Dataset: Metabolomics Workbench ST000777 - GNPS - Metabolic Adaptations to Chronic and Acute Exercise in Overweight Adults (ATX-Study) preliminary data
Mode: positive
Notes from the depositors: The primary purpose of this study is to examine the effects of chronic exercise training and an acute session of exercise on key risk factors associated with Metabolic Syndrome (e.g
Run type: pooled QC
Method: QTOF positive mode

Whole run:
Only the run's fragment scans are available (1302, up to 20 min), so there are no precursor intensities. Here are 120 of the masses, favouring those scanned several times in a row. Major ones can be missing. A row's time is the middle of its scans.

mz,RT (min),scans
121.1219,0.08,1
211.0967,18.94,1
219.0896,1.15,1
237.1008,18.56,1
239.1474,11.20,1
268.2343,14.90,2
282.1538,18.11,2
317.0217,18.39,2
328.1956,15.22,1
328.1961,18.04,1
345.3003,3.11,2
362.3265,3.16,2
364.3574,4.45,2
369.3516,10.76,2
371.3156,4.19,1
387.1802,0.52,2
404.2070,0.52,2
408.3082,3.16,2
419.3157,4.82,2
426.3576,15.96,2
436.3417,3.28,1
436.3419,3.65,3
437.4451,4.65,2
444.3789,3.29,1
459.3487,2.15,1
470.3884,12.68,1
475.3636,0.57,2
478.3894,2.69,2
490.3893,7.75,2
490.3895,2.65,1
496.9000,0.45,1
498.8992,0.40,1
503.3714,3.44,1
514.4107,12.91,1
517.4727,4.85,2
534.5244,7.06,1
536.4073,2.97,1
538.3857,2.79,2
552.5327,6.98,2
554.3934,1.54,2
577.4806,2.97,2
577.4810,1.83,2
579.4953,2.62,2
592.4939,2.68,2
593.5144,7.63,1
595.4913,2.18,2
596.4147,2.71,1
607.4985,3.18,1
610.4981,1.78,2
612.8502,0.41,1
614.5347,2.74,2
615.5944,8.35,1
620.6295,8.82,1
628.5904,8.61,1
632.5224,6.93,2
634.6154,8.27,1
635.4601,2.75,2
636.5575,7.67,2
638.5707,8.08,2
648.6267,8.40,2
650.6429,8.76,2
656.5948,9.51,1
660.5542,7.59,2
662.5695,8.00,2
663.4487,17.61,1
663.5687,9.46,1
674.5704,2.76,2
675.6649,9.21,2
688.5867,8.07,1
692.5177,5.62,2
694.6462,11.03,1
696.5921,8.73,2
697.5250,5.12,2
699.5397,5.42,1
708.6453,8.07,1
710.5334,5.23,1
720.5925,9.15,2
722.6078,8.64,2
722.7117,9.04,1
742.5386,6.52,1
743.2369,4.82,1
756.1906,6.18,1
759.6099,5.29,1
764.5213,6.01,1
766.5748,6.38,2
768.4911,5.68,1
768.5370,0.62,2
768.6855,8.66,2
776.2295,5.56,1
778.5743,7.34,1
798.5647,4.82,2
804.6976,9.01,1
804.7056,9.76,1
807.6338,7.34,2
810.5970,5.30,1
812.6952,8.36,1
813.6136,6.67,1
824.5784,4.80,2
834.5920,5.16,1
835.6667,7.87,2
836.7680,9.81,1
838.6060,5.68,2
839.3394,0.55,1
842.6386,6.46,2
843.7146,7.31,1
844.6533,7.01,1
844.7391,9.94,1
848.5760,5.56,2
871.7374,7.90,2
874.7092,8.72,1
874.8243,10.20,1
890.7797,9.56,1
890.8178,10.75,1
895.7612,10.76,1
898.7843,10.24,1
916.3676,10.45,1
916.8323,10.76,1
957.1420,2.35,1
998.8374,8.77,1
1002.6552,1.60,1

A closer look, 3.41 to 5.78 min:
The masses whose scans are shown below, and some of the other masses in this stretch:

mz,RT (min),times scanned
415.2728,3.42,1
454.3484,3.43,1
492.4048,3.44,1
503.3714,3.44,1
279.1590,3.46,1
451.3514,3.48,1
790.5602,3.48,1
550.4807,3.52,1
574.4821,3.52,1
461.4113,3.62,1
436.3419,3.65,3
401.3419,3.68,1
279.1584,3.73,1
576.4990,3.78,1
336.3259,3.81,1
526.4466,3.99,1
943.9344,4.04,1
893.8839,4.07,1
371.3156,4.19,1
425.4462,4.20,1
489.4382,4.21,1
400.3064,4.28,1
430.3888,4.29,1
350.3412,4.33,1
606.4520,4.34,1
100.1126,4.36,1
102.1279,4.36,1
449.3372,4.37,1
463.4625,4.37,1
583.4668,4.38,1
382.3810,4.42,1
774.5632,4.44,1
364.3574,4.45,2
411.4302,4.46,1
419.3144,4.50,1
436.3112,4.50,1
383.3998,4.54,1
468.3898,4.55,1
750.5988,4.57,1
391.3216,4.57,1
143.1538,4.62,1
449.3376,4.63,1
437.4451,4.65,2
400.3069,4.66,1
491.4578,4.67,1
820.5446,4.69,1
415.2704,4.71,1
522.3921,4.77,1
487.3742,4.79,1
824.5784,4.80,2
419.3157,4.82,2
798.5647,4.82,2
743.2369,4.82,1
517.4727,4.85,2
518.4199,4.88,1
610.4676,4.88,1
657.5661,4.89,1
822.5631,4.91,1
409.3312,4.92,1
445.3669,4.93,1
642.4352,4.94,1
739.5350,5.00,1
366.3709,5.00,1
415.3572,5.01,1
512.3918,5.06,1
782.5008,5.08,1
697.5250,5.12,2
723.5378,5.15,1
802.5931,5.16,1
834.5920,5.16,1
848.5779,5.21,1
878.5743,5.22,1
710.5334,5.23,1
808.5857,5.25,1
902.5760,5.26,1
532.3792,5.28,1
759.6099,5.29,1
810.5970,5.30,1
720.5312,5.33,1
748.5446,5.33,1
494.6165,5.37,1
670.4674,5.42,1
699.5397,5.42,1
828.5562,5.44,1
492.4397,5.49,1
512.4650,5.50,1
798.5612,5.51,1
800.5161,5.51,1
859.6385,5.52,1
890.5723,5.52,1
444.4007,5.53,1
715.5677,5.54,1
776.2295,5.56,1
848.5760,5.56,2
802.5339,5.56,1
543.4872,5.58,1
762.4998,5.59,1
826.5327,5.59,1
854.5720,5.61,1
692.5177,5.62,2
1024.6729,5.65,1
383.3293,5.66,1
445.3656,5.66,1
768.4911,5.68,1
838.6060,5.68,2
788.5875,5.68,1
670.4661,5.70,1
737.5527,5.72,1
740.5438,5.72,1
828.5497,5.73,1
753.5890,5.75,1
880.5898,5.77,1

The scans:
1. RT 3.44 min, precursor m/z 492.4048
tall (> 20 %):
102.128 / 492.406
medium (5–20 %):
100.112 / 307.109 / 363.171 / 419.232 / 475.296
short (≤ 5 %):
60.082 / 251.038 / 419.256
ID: Ion formula probably C30H54NO4+. The call may need more than this one scan.

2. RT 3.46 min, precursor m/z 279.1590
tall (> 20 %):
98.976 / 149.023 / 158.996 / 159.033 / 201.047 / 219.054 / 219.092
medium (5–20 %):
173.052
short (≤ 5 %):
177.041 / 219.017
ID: Probably not a sample metabolite as such: calcium adduct ion, CaC10H27N2O4+.

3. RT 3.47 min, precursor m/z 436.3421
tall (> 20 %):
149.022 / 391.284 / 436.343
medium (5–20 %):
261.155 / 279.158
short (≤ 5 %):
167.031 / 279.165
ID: Ion formula probably C26H46NO4+. The call may need more than this one scan.
Fragment ions:
- 391.284 C24H39O4+ loss of C2H7N
- 436.343 precursor

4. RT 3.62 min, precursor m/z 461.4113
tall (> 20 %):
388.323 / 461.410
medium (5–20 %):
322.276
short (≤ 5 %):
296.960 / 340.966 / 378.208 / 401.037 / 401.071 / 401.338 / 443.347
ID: Formula candidates: C29H53N2O2+, score 0.11. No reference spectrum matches.

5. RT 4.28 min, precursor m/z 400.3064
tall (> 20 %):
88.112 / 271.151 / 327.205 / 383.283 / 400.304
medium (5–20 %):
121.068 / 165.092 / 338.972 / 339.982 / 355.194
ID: Small ions: 165.092 C10H13O2+, 88.112 C5H14N+. Formula: undetermined. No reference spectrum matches.

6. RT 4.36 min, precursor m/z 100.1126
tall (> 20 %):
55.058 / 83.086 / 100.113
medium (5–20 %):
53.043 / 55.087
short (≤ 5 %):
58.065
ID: Composition C6H14N+; not identified further.

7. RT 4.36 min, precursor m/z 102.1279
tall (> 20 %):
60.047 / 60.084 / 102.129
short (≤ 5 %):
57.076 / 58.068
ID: Ion formula probably C6H16N+. May be an in-source fragment.

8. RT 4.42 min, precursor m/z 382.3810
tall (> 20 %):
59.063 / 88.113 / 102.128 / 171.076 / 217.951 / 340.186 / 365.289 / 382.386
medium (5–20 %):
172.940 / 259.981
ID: Small ions: 102.128 C6H16N+. Formula: undetermined. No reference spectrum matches.

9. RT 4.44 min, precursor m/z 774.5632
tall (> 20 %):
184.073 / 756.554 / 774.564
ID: Probably PC 34:2;O, C42H80NO9P, as [M+H]+.
Fragment ions:
- 756.554 C42H79NO8P+ loss of H2O
- 774.564 precursor

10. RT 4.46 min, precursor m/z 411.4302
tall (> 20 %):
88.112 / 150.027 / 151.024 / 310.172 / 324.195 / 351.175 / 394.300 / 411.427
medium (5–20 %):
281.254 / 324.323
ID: Small ions: 88.112 C5H14N+. Formula: undetermined. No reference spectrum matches.

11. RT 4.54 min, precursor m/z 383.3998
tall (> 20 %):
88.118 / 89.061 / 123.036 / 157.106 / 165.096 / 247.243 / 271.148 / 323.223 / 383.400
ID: Ion formula probably C24H51N2O+. A better scan would help confirm this.

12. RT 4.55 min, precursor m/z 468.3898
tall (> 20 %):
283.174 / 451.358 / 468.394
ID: Composition C24H54NO7+; not identified further. A better scan would help confirm this.

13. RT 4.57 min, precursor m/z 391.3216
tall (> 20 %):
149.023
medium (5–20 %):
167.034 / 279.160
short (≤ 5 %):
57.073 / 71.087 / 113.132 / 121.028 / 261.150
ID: C25H43O3+; most likely C25H42O3 as [M+H]+. No structure assigned.

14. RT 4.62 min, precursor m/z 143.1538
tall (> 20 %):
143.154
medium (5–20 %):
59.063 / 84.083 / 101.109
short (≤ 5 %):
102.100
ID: Ion formula probably C8H19N2+. A better scan would help confirm this.

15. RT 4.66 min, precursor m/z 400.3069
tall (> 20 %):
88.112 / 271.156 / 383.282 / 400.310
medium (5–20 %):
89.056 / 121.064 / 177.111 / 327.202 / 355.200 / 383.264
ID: Mass differences fit NH3 to 383.282. Small ions: 88.112 C5H14N+. Formula: undetermined. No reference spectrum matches.

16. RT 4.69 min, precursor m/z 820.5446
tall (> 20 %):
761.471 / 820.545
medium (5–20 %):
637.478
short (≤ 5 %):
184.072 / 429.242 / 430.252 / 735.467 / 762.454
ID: Ion formula probably C44H80NNaO9P+. This ion alone may not settle the call.

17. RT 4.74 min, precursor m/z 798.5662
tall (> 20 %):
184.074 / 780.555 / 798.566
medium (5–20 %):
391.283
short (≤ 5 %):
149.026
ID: C44H81NO9P+; most likely C44H80NO9P as [M+H]+. No structure assigned.
Fragment ions:
- 184.074 C5H15NO4P+
- 780.555 C44H79NO8P+ loss of H2O
- 798.566 precursor

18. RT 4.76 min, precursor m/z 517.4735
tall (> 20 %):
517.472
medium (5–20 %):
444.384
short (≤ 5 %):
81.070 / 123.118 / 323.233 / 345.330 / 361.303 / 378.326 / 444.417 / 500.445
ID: Formula only (level 4): C33H60N2O2, [M+H]+.
Fragment ions:
- 81.070 C6H9+
- 123.118 C9H15+
- 378.326 C23H42N2O2+•
- 444.384 C29H50NO2+ loss of C4H11N
- 500.445 C33H58NO2+ loss of NH3
- 517.472 precursor

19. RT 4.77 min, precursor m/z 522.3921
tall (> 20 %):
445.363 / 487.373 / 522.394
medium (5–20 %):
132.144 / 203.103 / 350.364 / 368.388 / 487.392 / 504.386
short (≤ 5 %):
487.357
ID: Mass differences fit H2O + NH3 to 487.357. Formula: undetermined. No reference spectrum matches.

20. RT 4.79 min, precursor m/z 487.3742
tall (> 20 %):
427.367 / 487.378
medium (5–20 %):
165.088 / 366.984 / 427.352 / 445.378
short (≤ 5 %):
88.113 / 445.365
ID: Formula candidates: C26H51N2O6+, score 0.28. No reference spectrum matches.

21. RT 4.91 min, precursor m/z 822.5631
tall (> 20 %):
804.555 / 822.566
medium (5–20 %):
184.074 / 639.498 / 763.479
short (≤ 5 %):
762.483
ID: Probably PC 38:6;O, C46H80NO9P, as [M+H]+.
Fragment ions:
- 184.074 C5H15NO4P+
- 804.555 C46H79NO8P+ loss of H2O
- 822.566 precursor

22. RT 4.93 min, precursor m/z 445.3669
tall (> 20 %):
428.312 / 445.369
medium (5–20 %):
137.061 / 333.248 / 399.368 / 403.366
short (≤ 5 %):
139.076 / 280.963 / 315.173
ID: Composition C29H49O3+; not identified further. A better scan would help confirm this.

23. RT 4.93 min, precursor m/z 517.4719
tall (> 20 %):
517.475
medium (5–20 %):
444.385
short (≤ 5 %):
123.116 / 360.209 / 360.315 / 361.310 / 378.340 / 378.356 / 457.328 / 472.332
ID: Small ions: 123.116 C9H15+. Formula candidates: C33H61N2O2+, score 0.42. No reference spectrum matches.

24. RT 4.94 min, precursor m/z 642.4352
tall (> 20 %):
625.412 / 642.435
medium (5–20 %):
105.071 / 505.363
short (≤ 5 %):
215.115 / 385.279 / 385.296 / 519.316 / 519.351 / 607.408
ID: Ion formula probably C38H60NO7+.
Chance of each structure for C38H56O7 [M+NH4]+:
- CCCCCCCCCCCCCCCC(=O)OCC(O)C1OC(c2ccc(C)cc2)OC2COC(c3ccc(C)cc3)OC21 (in silico) 10%
- something else 90%
Fragment ions:
- 105.071 C8H9+
- 385.296 C22H41O5+
- 625.412 C38H57O7+ loss of NH3
- 642.435 precursor

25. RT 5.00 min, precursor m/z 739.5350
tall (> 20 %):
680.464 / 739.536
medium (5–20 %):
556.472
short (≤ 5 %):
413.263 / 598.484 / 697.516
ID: Probably SM 34:2;O3, C39H77N2O7P, as [M+Na]+.
Fragment ions:
- 680.464 C36H68NNaO7P+ loss of C3H9N
- 697.516 C38H75NaO7P+ loss of CH2N2
- 739.536 precursor

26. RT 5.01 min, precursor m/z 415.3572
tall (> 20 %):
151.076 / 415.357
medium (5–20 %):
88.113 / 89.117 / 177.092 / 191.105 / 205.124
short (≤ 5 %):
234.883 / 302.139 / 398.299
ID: Composition C28H47O2+; not identified further. A better scan would help confirm this.

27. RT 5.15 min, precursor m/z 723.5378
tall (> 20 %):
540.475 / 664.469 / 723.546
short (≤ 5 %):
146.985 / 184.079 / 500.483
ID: Tentatively the lipid SM 34:2;O2 (C39H77N2O6P, [M+Na]+).
Fragment ions:
- 146.985 C4H4O4P+
- 540.475 C34H63NNaO2+
- 664.469 C36H68NNaO6P+ loss of C3H9N
- 723.546 precursor

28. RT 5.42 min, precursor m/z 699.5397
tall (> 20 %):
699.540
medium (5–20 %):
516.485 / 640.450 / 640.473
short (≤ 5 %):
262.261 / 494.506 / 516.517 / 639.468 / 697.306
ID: Ion formula probably C37H77N2NaO6P+.

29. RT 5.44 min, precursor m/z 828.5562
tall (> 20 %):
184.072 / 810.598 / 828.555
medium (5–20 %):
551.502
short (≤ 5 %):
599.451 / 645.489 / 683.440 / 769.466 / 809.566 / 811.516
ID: PC 40:9, C48H78NO8P, [M+H]+; phosphatidylcholine by its class-specific fragments. Sum composition; the individual chains are not resolved.

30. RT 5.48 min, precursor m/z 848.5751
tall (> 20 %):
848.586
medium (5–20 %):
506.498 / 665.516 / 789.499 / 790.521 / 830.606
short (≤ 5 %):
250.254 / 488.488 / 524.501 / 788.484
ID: Ion formula probably C46H84NNaO9P+. A better scan would help confirm this.

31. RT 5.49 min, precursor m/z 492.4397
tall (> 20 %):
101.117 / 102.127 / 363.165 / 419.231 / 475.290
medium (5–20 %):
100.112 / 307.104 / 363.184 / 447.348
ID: Ion formula probably C31H58NO3+.

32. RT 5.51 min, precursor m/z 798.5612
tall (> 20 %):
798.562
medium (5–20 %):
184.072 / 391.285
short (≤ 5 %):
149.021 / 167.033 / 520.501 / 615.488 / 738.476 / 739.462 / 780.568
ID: Ion formula probably C44H81NO9P+.

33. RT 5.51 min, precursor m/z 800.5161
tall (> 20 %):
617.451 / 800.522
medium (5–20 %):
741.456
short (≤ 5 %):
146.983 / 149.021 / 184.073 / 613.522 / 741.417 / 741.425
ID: Tentatively the lipid PC 36:6 (C44H76NO8P, [M+Na]+).
Fragment ions:
- 613.522 C40H69O4+
- 800.522 precursor

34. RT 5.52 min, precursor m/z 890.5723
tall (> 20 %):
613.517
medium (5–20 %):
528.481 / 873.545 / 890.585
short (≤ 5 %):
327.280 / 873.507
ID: phosphatidylinositol; PI 37:4; C46H81O13P; [M+NH4]+. Only the total of carbons and double bonds is known.

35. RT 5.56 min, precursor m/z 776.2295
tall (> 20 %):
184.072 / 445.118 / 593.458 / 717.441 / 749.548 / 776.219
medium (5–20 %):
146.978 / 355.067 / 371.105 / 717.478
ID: Reads as siloxane background ion. A better scan would help confirm this.

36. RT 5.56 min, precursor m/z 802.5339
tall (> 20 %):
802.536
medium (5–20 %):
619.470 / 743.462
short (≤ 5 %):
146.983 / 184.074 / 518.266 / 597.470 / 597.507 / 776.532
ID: Probably PC 36:5, C44H78NO8P, as [M+Na]+.
Fragment ions:
- 146.983 C2H5NaO4P+
- 518.266 C26H42NNaO6P+
- 743.462 C41H69NaO8P+ loss of C3H9N
- 802.536 precursor

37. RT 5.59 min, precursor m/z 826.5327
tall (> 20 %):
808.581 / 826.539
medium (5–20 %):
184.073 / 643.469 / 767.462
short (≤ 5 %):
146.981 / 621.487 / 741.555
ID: Composition C46H78NNaO8P+; not identified further.

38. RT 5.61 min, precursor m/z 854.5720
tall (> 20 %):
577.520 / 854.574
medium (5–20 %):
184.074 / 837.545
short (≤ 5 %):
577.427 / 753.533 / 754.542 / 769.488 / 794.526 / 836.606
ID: PI 34:1, C43H81O13P, [M+NH4]+; phosphatidylinositol by its class-specific fragments. Only the total of carbons and double bonds is known.
Fragment ions:
- 577.520 C37H69O4+
- 854.574 precursor

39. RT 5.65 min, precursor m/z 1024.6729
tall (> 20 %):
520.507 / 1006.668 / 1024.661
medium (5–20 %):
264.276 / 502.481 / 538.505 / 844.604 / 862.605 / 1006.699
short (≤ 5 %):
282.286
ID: Ion formula probably C52H98NO18+.

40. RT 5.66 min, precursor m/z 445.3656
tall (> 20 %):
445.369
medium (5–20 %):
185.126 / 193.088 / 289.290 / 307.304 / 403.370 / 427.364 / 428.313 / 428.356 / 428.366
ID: Ion formula probably C29H49O3+. A better scan would help confirm this.

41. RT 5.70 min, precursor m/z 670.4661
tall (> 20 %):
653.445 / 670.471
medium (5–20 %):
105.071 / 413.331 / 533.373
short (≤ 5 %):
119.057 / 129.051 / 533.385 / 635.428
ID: [M+NH4]+ of C40H60O7; a weak lead is CCCCCCCCCCCCCCCCCC(=O)OCC(O)C1OC(c2ccc(C)cc2)OC2COC(c3ccc(C)cc3)OC21 or something close to it.
Fragment ions:
- 653.445 C40H61O7+ loss of NH3
- 670.471 precursor

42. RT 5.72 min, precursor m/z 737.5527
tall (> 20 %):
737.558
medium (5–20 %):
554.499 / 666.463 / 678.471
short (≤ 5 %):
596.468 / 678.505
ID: Ion formula probably C40H79N2NaO6P+. A better scan would help confirm this.

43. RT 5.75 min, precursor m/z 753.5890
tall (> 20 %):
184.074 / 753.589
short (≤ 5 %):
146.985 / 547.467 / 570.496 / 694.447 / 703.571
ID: Tentatively the lipid SM 38:4;O2 (C43H81N2O6P, [M+H]+).
Fragment ions:
- 184.074 C5H15NO4P+
- 753.589 precursor

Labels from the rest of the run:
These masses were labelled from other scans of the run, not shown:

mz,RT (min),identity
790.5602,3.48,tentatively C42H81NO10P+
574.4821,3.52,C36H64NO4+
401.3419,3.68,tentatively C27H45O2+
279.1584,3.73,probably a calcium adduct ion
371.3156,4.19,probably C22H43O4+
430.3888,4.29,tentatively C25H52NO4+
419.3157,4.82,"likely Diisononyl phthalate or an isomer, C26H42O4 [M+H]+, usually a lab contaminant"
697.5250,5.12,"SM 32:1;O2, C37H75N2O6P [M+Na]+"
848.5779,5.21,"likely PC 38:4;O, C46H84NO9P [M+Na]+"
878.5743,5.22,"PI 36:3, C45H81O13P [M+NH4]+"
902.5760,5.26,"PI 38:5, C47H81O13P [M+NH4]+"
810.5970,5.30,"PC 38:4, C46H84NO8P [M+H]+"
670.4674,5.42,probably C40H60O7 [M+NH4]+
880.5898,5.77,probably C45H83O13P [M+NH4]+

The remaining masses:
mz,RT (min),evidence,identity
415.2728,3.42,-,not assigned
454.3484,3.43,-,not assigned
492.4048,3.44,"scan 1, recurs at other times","tentatively C30H54NO4+ (perhaps background, or a peak's tail)"
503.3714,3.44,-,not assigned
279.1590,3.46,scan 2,probably a calcium adduct ion
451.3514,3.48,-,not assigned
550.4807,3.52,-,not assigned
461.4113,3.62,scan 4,not assigned
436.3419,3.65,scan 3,tentatively C26H46NO4+
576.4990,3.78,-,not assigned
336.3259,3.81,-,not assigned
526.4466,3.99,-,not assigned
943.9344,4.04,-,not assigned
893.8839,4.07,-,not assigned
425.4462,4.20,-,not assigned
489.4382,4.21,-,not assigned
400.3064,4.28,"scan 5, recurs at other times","not assigned (perhaps background, or a peak's tail)"
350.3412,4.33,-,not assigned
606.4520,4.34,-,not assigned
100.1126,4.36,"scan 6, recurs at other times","probably C6H14N+ (perhaps background, or a peak's tail)"
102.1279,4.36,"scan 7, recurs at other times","tentatively C6H16N+ (perhaps background, or a peak's tail)"
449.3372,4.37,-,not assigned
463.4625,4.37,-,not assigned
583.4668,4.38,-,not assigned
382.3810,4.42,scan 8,not assigned
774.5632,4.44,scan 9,"likely PC 34:2;O, C42H80NO9P [M+H]+"
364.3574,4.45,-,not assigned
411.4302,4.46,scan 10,not assigned
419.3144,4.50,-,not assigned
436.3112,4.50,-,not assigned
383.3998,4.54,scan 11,tentatively C24H51N2O+
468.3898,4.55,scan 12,probably C24H54NO7+
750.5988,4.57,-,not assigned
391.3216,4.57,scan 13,probably C25H42O3 [M+H]+
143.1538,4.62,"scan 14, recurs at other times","tentatively C8H19N2+ (perhaps background, or a peak's tail)"
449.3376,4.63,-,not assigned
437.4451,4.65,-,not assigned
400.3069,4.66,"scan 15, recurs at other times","not assigned (perhaps background, or a peak's tail)"
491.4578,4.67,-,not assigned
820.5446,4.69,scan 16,tentatively C44H80NNaO9P+
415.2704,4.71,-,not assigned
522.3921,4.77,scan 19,not assigned
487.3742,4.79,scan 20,not assigned
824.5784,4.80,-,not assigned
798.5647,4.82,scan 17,probably C44H80NO9P [M+H]+
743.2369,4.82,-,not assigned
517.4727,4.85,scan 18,probably C33H60N2O2 [M+H]+
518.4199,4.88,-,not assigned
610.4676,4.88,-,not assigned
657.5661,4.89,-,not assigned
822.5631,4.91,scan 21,"likely PC 38:6;O, C46H80NO9P [M+H]+"
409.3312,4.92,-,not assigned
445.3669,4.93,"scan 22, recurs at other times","probably C29H49O3+ (perhaps background, or a peak's tail)"
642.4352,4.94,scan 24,tentatively C38H60NO7+
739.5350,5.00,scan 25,"likely SM 34:2;O3, C39H77N2O7P [M+Na]+"
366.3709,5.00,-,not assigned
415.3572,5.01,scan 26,probably C28H47O2+
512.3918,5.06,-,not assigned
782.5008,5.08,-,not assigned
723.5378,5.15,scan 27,"tentatively SM 34:2;O2, C39H77N2O6P [M+Na]+"
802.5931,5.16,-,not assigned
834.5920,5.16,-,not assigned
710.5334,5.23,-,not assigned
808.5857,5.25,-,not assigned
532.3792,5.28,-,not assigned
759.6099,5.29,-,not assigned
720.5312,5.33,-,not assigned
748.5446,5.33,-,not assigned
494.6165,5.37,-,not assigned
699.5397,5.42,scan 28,tentatively C37H77N2NaO6P+
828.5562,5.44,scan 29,"PC 40:9, C48H78NO8P [M+H]+"
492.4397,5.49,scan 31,tentatively C31H58NO3+
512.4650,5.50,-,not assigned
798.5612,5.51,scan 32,tentatively C44H81NO9P+
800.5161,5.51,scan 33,"tentatively PC 36:6, C44H76NO8P [M+Na]+"
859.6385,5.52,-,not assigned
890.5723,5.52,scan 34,"PI 37:4, C46H81O13P [M+NH4]+"
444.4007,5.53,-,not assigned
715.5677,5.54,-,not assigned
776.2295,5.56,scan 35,probably a siloxane background ion
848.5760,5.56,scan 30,tentatively C46H84NNaO9P+
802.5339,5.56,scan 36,"likely PC 36:5, C44H78NO8P [M+Na]+"
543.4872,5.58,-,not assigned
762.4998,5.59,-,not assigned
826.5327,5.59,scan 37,probably C46H78NNaO8P+
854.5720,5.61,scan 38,"PI 34:1, C43H81O13P [M+NH4]+"
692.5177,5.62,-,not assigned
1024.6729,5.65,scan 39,tentatively C52H98NO18+
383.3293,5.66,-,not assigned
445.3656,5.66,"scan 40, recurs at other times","tentatively C29H49O3+ (perhaps background, or a peak's tail)"
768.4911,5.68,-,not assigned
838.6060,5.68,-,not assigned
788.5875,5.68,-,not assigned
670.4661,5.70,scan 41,"tentatively CCCCCCCCCCCCCCCCCC(=O)OCC(O)C1OC(c2ccc(C)cc2)OC2COC(c3ccc(C)cc3)OC21 or an isomer, C40H60O7 [M+NH4]+, usually a lab contaminant"
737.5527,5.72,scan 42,tentatively C40H79N2NaO6P+
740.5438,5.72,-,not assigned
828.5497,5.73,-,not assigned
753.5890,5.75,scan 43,"tentatively SM 38:4;O2, C43H81N2O6P [M+H]+"